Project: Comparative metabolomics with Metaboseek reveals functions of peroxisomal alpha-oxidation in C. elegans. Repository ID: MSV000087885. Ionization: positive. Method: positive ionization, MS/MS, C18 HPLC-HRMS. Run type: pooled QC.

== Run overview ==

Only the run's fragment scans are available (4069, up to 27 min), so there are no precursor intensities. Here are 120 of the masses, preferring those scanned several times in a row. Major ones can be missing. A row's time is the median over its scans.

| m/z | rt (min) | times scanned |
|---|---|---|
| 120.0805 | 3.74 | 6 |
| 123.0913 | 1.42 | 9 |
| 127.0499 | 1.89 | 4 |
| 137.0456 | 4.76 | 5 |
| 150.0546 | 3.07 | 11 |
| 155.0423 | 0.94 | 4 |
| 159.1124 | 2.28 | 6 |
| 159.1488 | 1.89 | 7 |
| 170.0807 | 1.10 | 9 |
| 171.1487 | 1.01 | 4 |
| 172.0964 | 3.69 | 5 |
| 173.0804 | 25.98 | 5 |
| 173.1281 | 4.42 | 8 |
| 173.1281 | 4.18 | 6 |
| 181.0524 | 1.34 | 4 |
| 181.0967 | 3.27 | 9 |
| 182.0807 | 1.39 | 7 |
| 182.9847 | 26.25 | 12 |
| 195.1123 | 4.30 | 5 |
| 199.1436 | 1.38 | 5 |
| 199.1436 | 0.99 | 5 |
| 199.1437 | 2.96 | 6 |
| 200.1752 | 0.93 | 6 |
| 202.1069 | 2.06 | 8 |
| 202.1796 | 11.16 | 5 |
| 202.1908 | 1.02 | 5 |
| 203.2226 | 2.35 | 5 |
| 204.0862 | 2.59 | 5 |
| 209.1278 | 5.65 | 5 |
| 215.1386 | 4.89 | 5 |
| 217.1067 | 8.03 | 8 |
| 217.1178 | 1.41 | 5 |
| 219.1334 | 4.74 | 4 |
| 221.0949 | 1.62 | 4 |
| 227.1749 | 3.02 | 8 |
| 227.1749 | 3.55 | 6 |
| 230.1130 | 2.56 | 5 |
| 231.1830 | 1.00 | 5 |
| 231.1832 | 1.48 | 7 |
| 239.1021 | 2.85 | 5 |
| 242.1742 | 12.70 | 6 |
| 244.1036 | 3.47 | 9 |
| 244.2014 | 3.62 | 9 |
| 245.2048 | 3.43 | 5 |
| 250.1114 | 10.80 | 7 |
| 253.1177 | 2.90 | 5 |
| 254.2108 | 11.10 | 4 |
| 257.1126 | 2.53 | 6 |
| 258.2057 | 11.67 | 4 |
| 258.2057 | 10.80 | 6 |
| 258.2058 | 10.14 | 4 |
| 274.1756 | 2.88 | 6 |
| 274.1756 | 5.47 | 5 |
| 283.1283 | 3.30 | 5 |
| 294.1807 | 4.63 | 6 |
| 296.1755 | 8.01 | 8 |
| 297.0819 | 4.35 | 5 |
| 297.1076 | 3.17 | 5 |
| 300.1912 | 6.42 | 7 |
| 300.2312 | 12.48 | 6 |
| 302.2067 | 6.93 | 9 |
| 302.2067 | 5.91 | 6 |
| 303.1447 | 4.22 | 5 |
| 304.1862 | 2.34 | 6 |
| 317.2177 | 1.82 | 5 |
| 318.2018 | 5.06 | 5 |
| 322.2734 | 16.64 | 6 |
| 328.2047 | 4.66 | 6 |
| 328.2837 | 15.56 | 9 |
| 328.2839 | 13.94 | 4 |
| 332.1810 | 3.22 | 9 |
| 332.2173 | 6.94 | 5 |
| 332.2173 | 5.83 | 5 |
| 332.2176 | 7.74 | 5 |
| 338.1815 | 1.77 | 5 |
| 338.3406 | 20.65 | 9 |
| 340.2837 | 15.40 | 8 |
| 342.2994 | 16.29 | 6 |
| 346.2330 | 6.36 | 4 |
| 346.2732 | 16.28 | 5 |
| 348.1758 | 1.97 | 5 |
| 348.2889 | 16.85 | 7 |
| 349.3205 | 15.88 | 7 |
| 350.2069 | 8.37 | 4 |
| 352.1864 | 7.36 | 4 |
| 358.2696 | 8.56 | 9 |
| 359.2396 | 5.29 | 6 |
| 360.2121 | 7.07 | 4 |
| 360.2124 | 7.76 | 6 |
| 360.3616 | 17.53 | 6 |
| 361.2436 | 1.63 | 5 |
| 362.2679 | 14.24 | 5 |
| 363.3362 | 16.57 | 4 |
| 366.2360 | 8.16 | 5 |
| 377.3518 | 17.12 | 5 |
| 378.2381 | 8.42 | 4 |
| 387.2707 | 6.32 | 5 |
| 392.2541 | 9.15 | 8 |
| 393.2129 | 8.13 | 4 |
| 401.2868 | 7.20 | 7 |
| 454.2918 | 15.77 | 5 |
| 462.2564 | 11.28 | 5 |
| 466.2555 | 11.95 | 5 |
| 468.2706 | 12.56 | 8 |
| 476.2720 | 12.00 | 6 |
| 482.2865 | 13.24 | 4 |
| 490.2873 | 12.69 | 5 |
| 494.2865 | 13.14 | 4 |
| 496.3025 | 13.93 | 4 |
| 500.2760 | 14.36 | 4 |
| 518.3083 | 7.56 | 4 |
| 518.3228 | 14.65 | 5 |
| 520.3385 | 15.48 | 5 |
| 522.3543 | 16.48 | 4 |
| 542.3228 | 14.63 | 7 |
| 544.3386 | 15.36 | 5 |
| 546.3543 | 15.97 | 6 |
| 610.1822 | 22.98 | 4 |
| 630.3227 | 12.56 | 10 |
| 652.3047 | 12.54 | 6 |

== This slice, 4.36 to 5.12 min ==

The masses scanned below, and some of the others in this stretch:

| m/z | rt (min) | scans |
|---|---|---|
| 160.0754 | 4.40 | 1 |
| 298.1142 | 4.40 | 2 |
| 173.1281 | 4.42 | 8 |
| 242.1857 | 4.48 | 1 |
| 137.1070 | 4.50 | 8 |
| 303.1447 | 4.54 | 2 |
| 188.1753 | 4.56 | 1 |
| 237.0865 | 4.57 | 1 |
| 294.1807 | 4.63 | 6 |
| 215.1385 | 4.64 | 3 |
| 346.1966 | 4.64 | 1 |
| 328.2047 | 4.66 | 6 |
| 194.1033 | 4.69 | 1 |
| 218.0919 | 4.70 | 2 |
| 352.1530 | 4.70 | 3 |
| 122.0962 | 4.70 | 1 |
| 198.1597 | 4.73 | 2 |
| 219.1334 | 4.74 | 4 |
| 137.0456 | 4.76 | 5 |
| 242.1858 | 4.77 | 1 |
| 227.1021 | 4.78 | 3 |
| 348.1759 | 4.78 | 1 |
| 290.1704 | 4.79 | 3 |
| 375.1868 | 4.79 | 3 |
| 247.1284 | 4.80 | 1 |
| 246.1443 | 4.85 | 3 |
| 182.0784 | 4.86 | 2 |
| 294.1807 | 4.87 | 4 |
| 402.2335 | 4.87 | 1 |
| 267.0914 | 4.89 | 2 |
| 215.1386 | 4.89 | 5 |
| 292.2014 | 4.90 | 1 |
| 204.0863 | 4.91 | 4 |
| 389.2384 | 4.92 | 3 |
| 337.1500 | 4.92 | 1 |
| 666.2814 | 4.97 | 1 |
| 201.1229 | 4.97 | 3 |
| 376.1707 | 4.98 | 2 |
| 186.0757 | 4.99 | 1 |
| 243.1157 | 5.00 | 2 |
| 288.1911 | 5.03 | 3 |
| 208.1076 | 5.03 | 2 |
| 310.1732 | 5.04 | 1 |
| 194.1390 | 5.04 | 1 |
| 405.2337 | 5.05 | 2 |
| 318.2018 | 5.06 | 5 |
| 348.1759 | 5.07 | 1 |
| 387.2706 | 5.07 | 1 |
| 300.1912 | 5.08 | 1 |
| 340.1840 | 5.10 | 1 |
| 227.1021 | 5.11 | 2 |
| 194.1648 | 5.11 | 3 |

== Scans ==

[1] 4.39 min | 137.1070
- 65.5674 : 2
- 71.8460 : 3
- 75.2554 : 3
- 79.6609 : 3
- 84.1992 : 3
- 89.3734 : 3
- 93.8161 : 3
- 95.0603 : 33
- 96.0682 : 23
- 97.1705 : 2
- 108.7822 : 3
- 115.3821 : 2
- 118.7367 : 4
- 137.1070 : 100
Likely formula C8H12N2 ([M+H]+, ion C8H13N2+).
Peak formulas, by exact mass:
95.0603 = C5H7N2+ (loss of C3H6)
137.1070 = C8H13N2+ precursor

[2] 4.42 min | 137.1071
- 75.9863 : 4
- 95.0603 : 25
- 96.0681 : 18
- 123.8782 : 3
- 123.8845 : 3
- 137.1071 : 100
Likely formula C8H12N2 ([M+H]+, ion C8H13N2+).
Peak formulas, by exact mass:
95.0603 = C5H7N2+ (loss of C3H6)
137.1071 = C8H13N2+ precursor

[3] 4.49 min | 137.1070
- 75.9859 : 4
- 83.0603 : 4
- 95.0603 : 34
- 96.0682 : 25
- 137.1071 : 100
Likely formula C8H12N2 ([M+H]+, ion C8H13N2+).
Peak formulas, by exact mass:
83.0603 = C4H7N2+ (loss of C4H6)
95.0603 = C5H7N2+ (loss of C3H6)
137.1071 = C8H13N2+ precursor

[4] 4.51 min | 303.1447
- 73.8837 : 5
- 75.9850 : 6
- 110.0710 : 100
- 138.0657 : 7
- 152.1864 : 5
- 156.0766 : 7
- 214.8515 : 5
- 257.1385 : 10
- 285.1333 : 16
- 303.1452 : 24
Likely formula C15H18N4O3 ([M+H]+, ion C15H19N4O3+). Likely class: Carboxylic acids and derivatives.
Peak formulas, by exact mass:
110.0710 = C5H8N3+
138.0657 = C6H8N3O+
156.0766 = C6H10N3O2+
257.1385 = C14H17N4O+ (loss of CH2O2)
285.1333 = C15H17N4O2+ (loss of H2O)
303.1452 = C15H19N4O3+ precursor
Chance of each structure for C15H18N4O3 [M+H]+:
Histidinyl-Phenylalanine, NC(Cc1cnc[nH]1)C(=O)NC(Cc1ccccc1)C(=O)O (0.18)
Phe-his, NC(Cc1ccccc1)C(=O)NC(Cc1cnc[nH]1)C(=O)O (0.04)
none of these (0.78)

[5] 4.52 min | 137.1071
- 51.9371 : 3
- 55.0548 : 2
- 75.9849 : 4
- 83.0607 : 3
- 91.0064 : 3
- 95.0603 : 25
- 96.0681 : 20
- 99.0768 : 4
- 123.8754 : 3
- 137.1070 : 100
Likely formula C8H12N2 ([M+H]+, ion C8H13N2+).
Peak formulas, by exact mass:
55.0548 = C4H7+ (loss of C4H6N2)
83.0607 = C4H7N2+ (loss of C4H6)
95.0603 = C5H7N2+ (loss of C3H6)
137.1070 = C8H13N2+ precursor
Chance of each structure for C8H12N2 [M+H]+:
2-Isopropyl-5-methylpyrazine, Cc1cnc(C(C)C)cn1 (0.33)
none of these (0.67)

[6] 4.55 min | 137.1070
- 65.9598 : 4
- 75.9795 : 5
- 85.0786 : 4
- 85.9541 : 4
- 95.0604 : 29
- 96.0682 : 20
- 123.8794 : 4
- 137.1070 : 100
Likely formula C8H12N2 ([M+H]+, ion C8H13N2+).
Peak formulas, by exact mass:
95.0604 = C5H7N2+ (loss of C3H6)
137.1070 = C8H13N2+ precursor

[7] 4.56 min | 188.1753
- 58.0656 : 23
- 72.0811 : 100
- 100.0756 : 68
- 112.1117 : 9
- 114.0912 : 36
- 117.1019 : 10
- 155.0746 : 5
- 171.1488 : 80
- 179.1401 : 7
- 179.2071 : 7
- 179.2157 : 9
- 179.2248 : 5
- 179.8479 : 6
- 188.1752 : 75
C9H21N3O, seen as [M+H]+; assigned to N8-Acetylspermidine, CC(=O)NCCCCNCCCN.
Peak formulas, by exact mass:
58.0656 = C3H8N+
72.0811 = C4H10N+
100.0756 = C5H10NO+ (piece *CCCNC(C)=O)
112.1117 = C7H14N+ (loss of C2H8N2O)
114.0912 = C6H12NO+ (piece *CCCCNC(C)=O)
117.1019 = C5H13N2O+ (loss of C4H9N)
171.1488 = C9H19N2O+ (loss of NH3)
188.1752 = C9H22N3O+ precursor
Chance of each structure for C9H21N3O [M+H]+:
N8-Acetylspermidine, CC(=O)NCCCCNCCCN (0.92)
none of these (0.08)

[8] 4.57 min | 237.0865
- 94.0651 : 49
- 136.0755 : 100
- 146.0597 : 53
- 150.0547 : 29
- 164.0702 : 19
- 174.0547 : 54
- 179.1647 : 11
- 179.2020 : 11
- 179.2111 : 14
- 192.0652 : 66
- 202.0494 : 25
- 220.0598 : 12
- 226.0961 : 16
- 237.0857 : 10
Level 3: C11H12N2O4 | [M+H]+ | Formylkynurenine or isomer | NC(CC(=O)c1ccccc1NC=O)C(=O)O.
Peak formulas, by exact mass:
94.0651 = C6H8N+
136.0755 = C8H10NO+
146.0597 = C9H8NO+ (loss of C2H5NO3)
150.0547 = C8H8NO2+ (loss of C3H5NO2)
164.0702 = C9H10NO2+ (loss of C2H3NO2)
174.0547 = C10H8NO2+ (loss of CH5NO2)
192.0652 = C10H10NO3+ (loss of CH3NO)
202.0494 = C11H8NO3+ (loss of H2O + NH3)
220.0598 = C11H10NO4+ (loss of NH3)
237.0857 = C11H13N2O4+ precursor

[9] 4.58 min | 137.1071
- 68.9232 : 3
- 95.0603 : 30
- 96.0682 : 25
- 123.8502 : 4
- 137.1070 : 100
Likely formula C8H12N2 ([M+H]+, ion C8H13N2+).
Peak formulas, by exact mass:
95.0603 = C5H7N2+ (loss of C3H6)
137.1070 = C8H13N2+ precursor

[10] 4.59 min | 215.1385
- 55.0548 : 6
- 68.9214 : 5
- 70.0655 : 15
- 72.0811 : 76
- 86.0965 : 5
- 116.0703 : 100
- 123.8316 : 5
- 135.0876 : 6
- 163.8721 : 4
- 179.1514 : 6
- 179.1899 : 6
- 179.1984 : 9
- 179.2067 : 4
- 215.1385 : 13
[M+H]+ of Valylproline (C10H18N2O3); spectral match. C1CC(C(=O)O)N(C(=O)C(N)C(C)C)C1 Stereochemistry is not determined. Belongs to Organic acids and derivatives / Carboxylic acids and derivatives.
Peak formulas, by exact mass:
55.0548 = C4H7+
70.0655 = C4H8N+ pyrrolinium (proline/pyrrolidine immonium)
72.0811 = C4H10N+ valine immonium
86.0965 = C5H12N+
116.0703 = C5H10NO2+ (piece *N1CCCC1C(=O)O)
215.1385 = C10H19N2O3+ precursor

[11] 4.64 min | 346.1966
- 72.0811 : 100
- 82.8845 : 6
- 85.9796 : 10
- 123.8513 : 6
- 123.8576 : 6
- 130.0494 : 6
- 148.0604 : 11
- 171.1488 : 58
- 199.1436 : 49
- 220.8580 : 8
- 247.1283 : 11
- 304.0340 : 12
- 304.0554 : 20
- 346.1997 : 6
Tentatively Val-Val-Glu, CC(C)C(N)C(=O)NC(C(=O)NC(CCC(=O)O)C(=O)O)C(C)C or a related isomer (C15H27N3O6, [M+H]+).
Peak formulas, by exact mass:
72.0811 = C4H10N+
130.0494 = C5H8NO3+
148.0604 = C5H10NO4+
171.1488 = C9H19N2O+
199.1436 = C10H19N2O2+
247.1283 = C10H19N2O5+ (loss of C5H9NO)
346.1997 = C15H28N3O6+ precursor

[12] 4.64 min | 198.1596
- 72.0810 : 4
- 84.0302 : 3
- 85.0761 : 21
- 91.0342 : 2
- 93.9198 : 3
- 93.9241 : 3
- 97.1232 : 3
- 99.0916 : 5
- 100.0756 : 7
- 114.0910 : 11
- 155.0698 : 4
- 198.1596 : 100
The ion is C10H20N3O+.
Peak formulas, by exact mass:
72.0810 = C4H10N+
85.0761 = C4H9N2+
99.0916 = C5H11N2+ (loss of C5H9NO)
100.0756 = C5H10NO+ (loss of C5H10N2)
114.0910 = C6H12NO+ (loss of C4H8N2)
198.1596 = C10H20N3O+ precursor

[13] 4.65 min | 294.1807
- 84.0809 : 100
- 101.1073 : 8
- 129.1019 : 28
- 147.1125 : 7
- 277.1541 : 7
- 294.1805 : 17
Tentatively Lysylphenylalanine, NCCCCC(N)C(=O)NC(Cc1ccccc1)C(=O)O or a related isomer (C15H23N3O3, [M+H]+). Likely class: Carboxylic acids and derivatives.
Peak formulas, by exact mass:
84.0809 = C5H10N+
101.1073 = C5H13N2+
129.1019 = C6H13N2O+
147.1125 = C6H15N2O2+
277.1541 = C15H21N2O3+ (loss of NH3)
294.1805 = C15H24N3O3+ precursor

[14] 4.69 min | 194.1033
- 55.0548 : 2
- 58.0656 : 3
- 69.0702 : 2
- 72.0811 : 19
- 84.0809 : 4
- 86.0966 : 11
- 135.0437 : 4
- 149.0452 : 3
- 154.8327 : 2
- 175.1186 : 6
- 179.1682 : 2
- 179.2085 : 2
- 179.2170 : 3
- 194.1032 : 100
Precursor loses C2H7N to 149.0452. Small ions: 149.0452 C6H5N4O+, 86.0966 C5H12N+, 84.0809 C5H10N+, 72.0811 C4H10N+.

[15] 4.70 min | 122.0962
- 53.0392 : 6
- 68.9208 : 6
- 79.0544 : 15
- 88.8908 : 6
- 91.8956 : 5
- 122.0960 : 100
The ion is C8H12N+.
Peak formulas, by exact mass:
53.0392 = C4H5+ (loss of C4H7N)
79.0544 = C6H7+ (loss of C2H5N)
122.0960 = C8H12N+ precursor

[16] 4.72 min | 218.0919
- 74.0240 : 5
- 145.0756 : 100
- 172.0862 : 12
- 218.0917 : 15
Likely formula C11H11N3O2 ([M+H]+, ion C11H12N3O2+).
Peak formulas, by exact mass:
74.0240 = C2H4NO2+
145.0756 = C9H9N2+ (loss of C2H3NO2)
172.0862 = C10H10N3+ (loss of CH2O2)
218.0917 = C11H12N3O2+ precursor
Chance of each structure for C11H11N3O2 [M+H]+:
O=C(O)C1Cc2c([nH]c3ncccc23)CN1 (0.13)
2-amino-3-quinoxalin-2-ylpropanoic acid, NC(Cc1cnc2ccccc2n1)C(=O)O (0.04)
none of these (0.83)

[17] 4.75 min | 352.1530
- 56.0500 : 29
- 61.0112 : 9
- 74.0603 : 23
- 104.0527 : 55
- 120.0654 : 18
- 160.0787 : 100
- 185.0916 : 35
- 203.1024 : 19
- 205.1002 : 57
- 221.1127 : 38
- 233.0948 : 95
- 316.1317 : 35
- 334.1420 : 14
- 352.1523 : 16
Likely formula C13H25N3O6S ([M+H]+, ion C13H26N3O6S+).
Peak formulas, by exact mass:
56.0500 = C3H6N+
61.0112 = C2H5S+
74.0603 = C3H8NO+
104.0527 = C4H10NS+
120.0654 = C4H10NO3+
160.0787 = C7H14NOS+
185.0916 = C8H13N2O3+
203.1024 = C8H15N2O4+
205.1002 = C8H17N2O2S+
221.1127 = C8H17N2O5+
233.0948 = C9H17N2O3S+
316.1317 = C13H22N3O4S+ (loss of 2 H2O)
334.1420 = C13H24N3O5S+ (loss of H2O)
352.1523 = C13H26N3O6S+ precursor
Chance of each structure for C13H25N3O6S [M+H]+:
Met-Thr-Thr, CSCCC(N)C(=O)NC(C(=O)NC(C(=O)O)C(C)O)C(C)O (0.45)
none of these (0.55)

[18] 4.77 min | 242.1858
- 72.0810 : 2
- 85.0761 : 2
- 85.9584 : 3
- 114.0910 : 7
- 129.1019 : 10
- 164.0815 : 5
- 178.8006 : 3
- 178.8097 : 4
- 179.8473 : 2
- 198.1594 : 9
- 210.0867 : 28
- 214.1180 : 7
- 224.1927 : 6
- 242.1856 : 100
Small ions: 129.1019 C6H13N2O+, 114.0910 C6H12NO+, 85.0761 C4H9N2+, 72.0810 C4H10N+.

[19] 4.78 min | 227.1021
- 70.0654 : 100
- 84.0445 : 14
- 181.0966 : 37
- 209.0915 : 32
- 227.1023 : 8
Tentatively Cyclo(Pro-Glu), O=C(O)CCC1NC(=O)C2CCCN2C1=O or a related isomer (C10H14N2O4, [M+H]+). Likely class: Carboxylic acids and derivatives.
Peak formulas, by exact mass:
70.0654 = C4H8N+
84.0445 = C4H6NO+
181.0966 = C9H13N2O2+ (loss of CH2O2)
209.0915 = C10H13N2O3+ (loss of H2O)
227.1023 = C10H15N2O4+ precursor

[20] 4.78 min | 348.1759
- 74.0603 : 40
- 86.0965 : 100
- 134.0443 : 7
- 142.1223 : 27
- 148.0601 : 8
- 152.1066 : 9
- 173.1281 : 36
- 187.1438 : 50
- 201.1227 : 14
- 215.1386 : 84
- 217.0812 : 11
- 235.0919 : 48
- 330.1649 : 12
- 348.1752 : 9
Likely formula C14H25N3O7 ([M+H]+, ion C14H26N3O7+). Likely class: Polypeptides.
Peak formulas, by exact mass:
74.0603 = C3H8NO+
86.0965 = C5H12N+
134.0443 = C4H8NO4+
142.1223 = C8H16NO+
148.0601 = C5H10NO4+
152.1066 = C9H14NO+
173.1281 = C8H17N2O2+
187.1438 = C9H19N2O2+
201.1227 = C9H17N2O3+
215.1386 = C10H19N2O3+
217.0812 = C8H13N2O5+
235.0919 = C8H15N2O6+
330.1649 = C14H24N3O6+ (loss of H2O)
348.1752 = C14H26N3O7+ precursor

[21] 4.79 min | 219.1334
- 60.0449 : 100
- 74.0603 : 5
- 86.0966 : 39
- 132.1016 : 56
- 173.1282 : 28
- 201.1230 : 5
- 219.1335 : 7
C9H18N2O4, seen as [M+H]+. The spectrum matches Serylleucine, CC(C)CC(NC(=O)C(N)CO)C(=O)O (MSI level 2). Regioisomers cannot be ruled out by MS2. Class: Carboxylic acids and derivatives.
Peak formulas, by exact mass:
60.0449 = C2H6NO+
86.0966 = C5H12N+
132.1016 = C6H14NO2+ (loss of C3H5NO2)
173.1282 = C8H17N2O2+ (loss of CH2O2)
201.1230 = C9H17N2O3+ (loss of H2O)
219.1335 = C9H19N2O4+ precursor

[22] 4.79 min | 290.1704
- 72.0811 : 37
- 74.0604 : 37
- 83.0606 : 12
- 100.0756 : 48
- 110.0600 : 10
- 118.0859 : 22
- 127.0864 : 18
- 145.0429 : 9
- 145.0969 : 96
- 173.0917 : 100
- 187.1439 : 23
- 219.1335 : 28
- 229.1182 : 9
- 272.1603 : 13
Likely formula C12H23N3O5 ([M+H]+, ion C12H24N3O5+). Likely class: Carboxylic acids and derivatives.
Peak formulas, by exact mass:
72.0811 = C4H10N+
74.0604 = C3H8NO+
83.0606 = C4H7N2+
100.0756 = C5H10NO+
110.0600 = C6H8NO+
118.0859 = C5H12NO2+
127.0864 = C6H11N2O+
145.0969 = C6H13N2O2+
173.0917 = C7H13N2O3+
187.1439 = C9H19N2O2+
219.1335 = C9H19N2O4+ (loss of C3H5NO)
229.1182 = C10H17N2O4+ (loss of C2H7NO)
272.1603 = C12H22N3O4+ (loss of H2O)
Chance of each structure for C12H23N3O5 [M+H]+:
Thr-Ala-Val, CC(NC(=O)C(N)C(C)O)C(=O)NC(C(=O)O)C(C)C (0.32)
none of these (0.68)

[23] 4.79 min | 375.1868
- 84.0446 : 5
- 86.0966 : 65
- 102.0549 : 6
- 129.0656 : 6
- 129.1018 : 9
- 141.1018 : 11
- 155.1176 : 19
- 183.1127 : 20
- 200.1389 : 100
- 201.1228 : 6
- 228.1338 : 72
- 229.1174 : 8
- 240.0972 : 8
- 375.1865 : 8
Likely formula C15H26N4O7 ([M+H]+, ion C15H27N4O7+).
Peak formulas, by exact mass:
84.0446 = C4H6NO+
86.0966 = C5H12N+
102.0549 = C4H8NO2+
129.0656 = C5H9N2O2+
129.1018 = C6H13N2O+
141.1018 = C7H13N2O+
155.1176 = C8H15N2O+
183.1127 = C9H15N2O2+
200.1389 = C9H18N3O2+
201.1228 = C9H17N2O3+
228.1338 = C10H18N3O3+
229.1174 = C10H17N2O4+
240.0972 = C10H14N3O4+
375.1865 = C15H27N4O7+ precursor

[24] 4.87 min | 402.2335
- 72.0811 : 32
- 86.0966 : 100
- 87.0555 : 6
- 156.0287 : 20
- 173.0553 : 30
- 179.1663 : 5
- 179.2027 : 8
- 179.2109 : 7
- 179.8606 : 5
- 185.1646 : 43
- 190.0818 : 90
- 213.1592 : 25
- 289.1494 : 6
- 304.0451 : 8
Likely formula C17H31N5O6 ([M+H]+, ion C17H32N5O6+).
Peak formulas, by exact mass:
72.0811 = C4H10N+
86.0966 = C5H12N+
87.0555 = C3H7N2O+
156.0287 = C6H6NO4+
173.0553 = C6H9N2O4+
185.1646 = C10H21N2O+
190.0818 = C6H12N3O4+
213.1592 = C11H21N2O2+
289.1494 = C11H21N4O5+

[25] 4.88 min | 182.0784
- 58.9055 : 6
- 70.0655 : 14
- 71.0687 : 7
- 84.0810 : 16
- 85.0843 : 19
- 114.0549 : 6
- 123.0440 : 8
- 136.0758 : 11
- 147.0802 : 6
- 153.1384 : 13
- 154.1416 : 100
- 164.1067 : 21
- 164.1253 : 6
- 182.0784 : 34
Small ions: 114.0549 C5H8NO2+, 84.0810 C5H10N+, 70.0655 C4H8N+.

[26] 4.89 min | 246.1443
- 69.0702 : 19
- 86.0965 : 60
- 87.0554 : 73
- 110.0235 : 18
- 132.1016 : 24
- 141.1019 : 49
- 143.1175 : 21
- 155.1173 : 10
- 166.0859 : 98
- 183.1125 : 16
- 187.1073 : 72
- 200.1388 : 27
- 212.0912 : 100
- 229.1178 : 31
Likely formula C10H19N3O4 ([M+H]+, ion C10H20N3O4+). Likely class: Carboxylic acids and derivatives.
Peak formulas, by exact mass:
69.0702 = C5H9+
86.0965 = C5H12N+
87.0554 = C3H7N2O+
110.0235 = C5H4NO2+
132.1016 = C6H14NO2+
141.1019 = C7H13N2O+
143.1175 = C7H15N2O+
155.1173 = C8H15N2O+ (loss of C2H5NO3)
166.0859 = C9H12NO2+
183.1125 = C9H15N2O2+ (loss of CH5NO2)
187.1073 = C8H15N2O3+ (loss of C2H5NO)
200.1388 = C9H18N3O2+ (loss of CH2O2)
229.1178 = C10H17N2O4+ (loss of NH3)
Chance of each structure for C10H19N3O4 [M+H]+:
Asparaginyl-Isoleucine, CCC(C)C(NC(=O)C(N)CC(N)=O)C(=O)O (0.18)
Asn-Leu, CC(C)CC(NC(=O)C(N)CC(N)=O)C(=O)O (0.04)
none of these (0.78)

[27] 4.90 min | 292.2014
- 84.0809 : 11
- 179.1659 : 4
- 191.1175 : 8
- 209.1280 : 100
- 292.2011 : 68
Likely formula C16H25N3O2 ([M+H]+, ion C16H26N3O2+).
Peak formulas, by exact mass:
84.0809 = C5H10N+
191.1175 = C11H15N2O+
209.1280 = C11H17N2O2+ (loss of C5H9N)
292.2011 = C16H26N3O2+ precursor

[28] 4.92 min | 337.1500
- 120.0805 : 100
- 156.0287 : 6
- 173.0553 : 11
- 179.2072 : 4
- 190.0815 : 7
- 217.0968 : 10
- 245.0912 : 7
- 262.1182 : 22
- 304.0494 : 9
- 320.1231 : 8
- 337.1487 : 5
Tentatively Phe-Asn-Gly, NC(=O)CC(NC(=O)C(N)Cc1ccccc1)C(=O)NCC(=O)O or a related isomer (C15H20N4O5, [M+H]+).
Peak formulas, by exact mass:
120.0805 = C8H10N+
156.0287 = C6H6NO4+
173.0553 = C6H9N2O4+
190.0815 = C6H12N3O4+
217.0968 = C12H13N2O2+
245.0912 = C13H13N2O3+ (loss of C2H8N2O2)
262.1182 = C13H16N3O3+ (loss of C2H5NO2)
320.1231 = C15H18N3O5+ (loss of NH3)
337.1487 = C15H21N4O5+ precursor
Chance of each structure for C15H20N4O5 [M+H]+:
Phe-Asn-Gly, NC(=O)CC(NC(=O)C(N)Cc1ccccc1)C(=O)NCC(=O)O (0.34)
none of these (0.66)

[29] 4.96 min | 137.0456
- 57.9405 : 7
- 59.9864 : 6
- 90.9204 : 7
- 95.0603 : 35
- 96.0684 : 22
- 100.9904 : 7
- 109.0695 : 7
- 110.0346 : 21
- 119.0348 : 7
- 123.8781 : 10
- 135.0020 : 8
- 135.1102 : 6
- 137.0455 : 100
Precursor loses H2O to 119.0348, HCN to 110.0346. Small ions: 119.0348 C5H3N4+, 110.0346 C4H4N3O+.

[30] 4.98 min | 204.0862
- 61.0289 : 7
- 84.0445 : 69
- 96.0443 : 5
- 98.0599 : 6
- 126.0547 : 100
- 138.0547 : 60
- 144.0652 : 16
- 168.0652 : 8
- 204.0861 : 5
N-acetylglucosamine, C8H15NO6, [M+H-H2O]+, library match (level 2). SMILES O=C(C)NC1C(O)OC(CO)C(O)C1O. Belongs to Organooxygen compounds.
Peak formulas, by exact mass:
61.0289 = C2H5O2+
84.0445 = C4H6NO+
96.0443 = C5H6NO+
98.0599 = C5H8NO+
126.0547 = C6H8NO2+ (loss of C2H6O3)
138.0547 = C7H8NO2+
144.0652 = C6H10NO3+ (loss of C2H4O2)
168.0652 = C8H10NO3+ (loss of 2 H2O)
204.0861 = C8H14NO5+ precursor

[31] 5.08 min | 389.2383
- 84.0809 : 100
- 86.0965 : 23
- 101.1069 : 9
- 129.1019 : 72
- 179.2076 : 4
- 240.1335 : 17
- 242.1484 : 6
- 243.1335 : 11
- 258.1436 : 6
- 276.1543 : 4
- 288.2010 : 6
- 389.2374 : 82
Likely formula C17H32N4O6 ([M+H]+, ion C17H33N4O6+).
Peak formulas, by exact mass:
84.0809 = C5H10N+
86.0965 = C5H12N+
101.1069 = C5H13N2+
129.1019 = C6H13N2O+
240.1335 = C11H18N3O3+
243.1335 = C11H19N2O4+
258.1436 = C11H20N3O4+
276.1543 = C11H22N3O5+
389.2374 = C17H33N4O6+ precursor
Chance of each structure for C17H32N4O6 [M+H]+:
Glu-Lys-Leu, CC(C)CC(NC(=O)C(CCCCN)NC(=O)C(N)CCC(=O)O)C(=O)O (0.15)
Glu-Lys-Ile, CCC(C)C(NC(=O)C(CCCCN)NC(=O)C(N)CCC(=O)O)C(=O)O (0.05)
none of these (0.80)

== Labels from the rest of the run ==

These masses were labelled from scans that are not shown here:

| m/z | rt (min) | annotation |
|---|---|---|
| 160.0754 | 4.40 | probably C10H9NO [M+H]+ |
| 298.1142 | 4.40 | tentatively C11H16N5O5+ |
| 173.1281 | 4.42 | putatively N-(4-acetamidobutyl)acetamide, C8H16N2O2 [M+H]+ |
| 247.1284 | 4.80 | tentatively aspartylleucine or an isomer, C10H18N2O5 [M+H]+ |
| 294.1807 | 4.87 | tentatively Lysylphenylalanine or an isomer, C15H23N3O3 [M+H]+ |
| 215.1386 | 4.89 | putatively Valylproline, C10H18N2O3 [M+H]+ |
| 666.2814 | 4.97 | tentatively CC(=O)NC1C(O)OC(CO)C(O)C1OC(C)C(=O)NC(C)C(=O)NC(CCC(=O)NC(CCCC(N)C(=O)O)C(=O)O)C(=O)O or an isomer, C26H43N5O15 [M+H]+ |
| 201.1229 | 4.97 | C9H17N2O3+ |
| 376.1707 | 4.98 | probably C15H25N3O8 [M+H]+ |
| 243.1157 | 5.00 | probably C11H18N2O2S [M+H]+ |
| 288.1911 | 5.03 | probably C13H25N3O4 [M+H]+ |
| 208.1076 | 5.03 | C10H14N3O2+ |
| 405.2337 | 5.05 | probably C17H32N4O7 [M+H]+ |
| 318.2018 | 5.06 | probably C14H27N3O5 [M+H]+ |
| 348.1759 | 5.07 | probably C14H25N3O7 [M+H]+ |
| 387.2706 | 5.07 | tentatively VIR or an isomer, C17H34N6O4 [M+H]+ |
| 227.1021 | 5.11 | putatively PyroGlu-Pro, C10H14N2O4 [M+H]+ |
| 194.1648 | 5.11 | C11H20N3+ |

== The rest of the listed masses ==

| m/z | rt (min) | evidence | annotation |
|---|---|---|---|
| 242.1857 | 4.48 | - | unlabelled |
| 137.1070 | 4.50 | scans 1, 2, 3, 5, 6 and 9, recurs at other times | probably C8H12N2 [M+H]+ (perhaps background, or a peak's tail) |
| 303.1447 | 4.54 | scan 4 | probably C15H18N4O3 [M+H]+ |
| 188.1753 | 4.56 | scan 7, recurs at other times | N8-Acetylspermidine, C9H21N3O [M+H]+ (perhaps background, or a peak's tail) |
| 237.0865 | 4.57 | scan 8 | tentatively Formylkynurenine or an isomer, C11H12N2O4 [M+H]+ |
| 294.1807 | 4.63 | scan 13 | tentatively Lysylphenylalanine or an isomer, C15H23N3O3 [M+H]+ |
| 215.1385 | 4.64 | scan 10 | putatively Valylproline, C10H18N2O3 [M+H]+ |
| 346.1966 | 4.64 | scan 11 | tentatively Val-Val-Glu or an isomer, C15H27N3O6 [M+H]+ |
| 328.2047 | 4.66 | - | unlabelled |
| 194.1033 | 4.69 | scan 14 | unlabelled |
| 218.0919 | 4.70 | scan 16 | probably C11H11N3O2 [M+H]+ |
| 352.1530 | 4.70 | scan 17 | probably C13H25N3O6S [M+H]+ |
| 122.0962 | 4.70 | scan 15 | C8H12N+ |
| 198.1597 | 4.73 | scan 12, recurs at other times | C10H20N3O+ (perhaps background, or a peak's tail) |
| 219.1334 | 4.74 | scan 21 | putatively Serylleucine or an isomer, C9H18N2O4 [M+H]+ |
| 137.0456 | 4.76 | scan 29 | unlabelled |
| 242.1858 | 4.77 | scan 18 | unlabelled |
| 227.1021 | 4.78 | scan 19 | tentatively Cyclo(Pro-Glu) or an isomer, C10H14N2O4 [M+H]+ |
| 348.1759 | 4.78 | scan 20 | probably C14H25N3O7 [M+H]+ |
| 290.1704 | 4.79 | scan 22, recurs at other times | probably C12H23N3O5 [M+H]+ (perhaps background, or a peak's tail) |
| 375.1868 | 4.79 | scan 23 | probably C15H26N4O7 [M+H]+ |
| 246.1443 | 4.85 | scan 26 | probably C10H19N3O4 [M+H]+ |
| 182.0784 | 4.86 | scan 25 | unlabelled |
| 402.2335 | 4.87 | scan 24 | probably C17H31N5O6 [M+H]+ |
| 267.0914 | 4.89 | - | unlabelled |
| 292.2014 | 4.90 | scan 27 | probably C16H25N3O2 [M+H]+ |
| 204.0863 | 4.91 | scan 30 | putatively N-acetylglucosamine, C8H15NO6 [M+H-H2O]+ |
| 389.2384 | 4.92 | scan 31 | probably C17H32N4O6 [M+H]+ |
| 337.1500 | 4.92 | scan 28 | tentatively Phe-Asn-Gly or an isomer, C15H20N4O5 [M+H]+ |
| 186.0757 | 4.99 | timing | probably [M+H-2H2O]+ of the molecule that gives 204.0863 (putatively N-acetylglucosamine) |
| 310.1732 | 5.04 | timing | probably [M+Na]+ of the molecule that gives 288.1911 (C13H25N3O4) |
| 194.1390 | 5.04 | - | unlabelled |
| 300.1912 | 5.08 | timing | probably [M+H-H2O]+ of the molecule that gives 318.2018 (C14H27N3O5) |
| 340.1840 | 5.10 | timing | probably [M+Na]+ of the molecule that gives 318.2018 (C14H27N3O5) |

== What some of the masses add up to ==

- At 4.91 min, 2 masses probably come from one molecule, putatively N-acetylglucosamine (C8H15NO6): 204.0863 [M+H-H2O]+ and 186.0757 [M+H-2H2O]+.
- At 5.03 min, 2 masses probably come from one molecule, C13H25N3O4: 288.1911 [M+H]+ and 310.1732 [M+Na]+.
- At 5.06 min, 3 masses probably come from one molecule, C14H27N3O5: 318.2018 [M+H]+, 340.1840 [M+Na]+ and 300.1912 [M+H-H2O]+.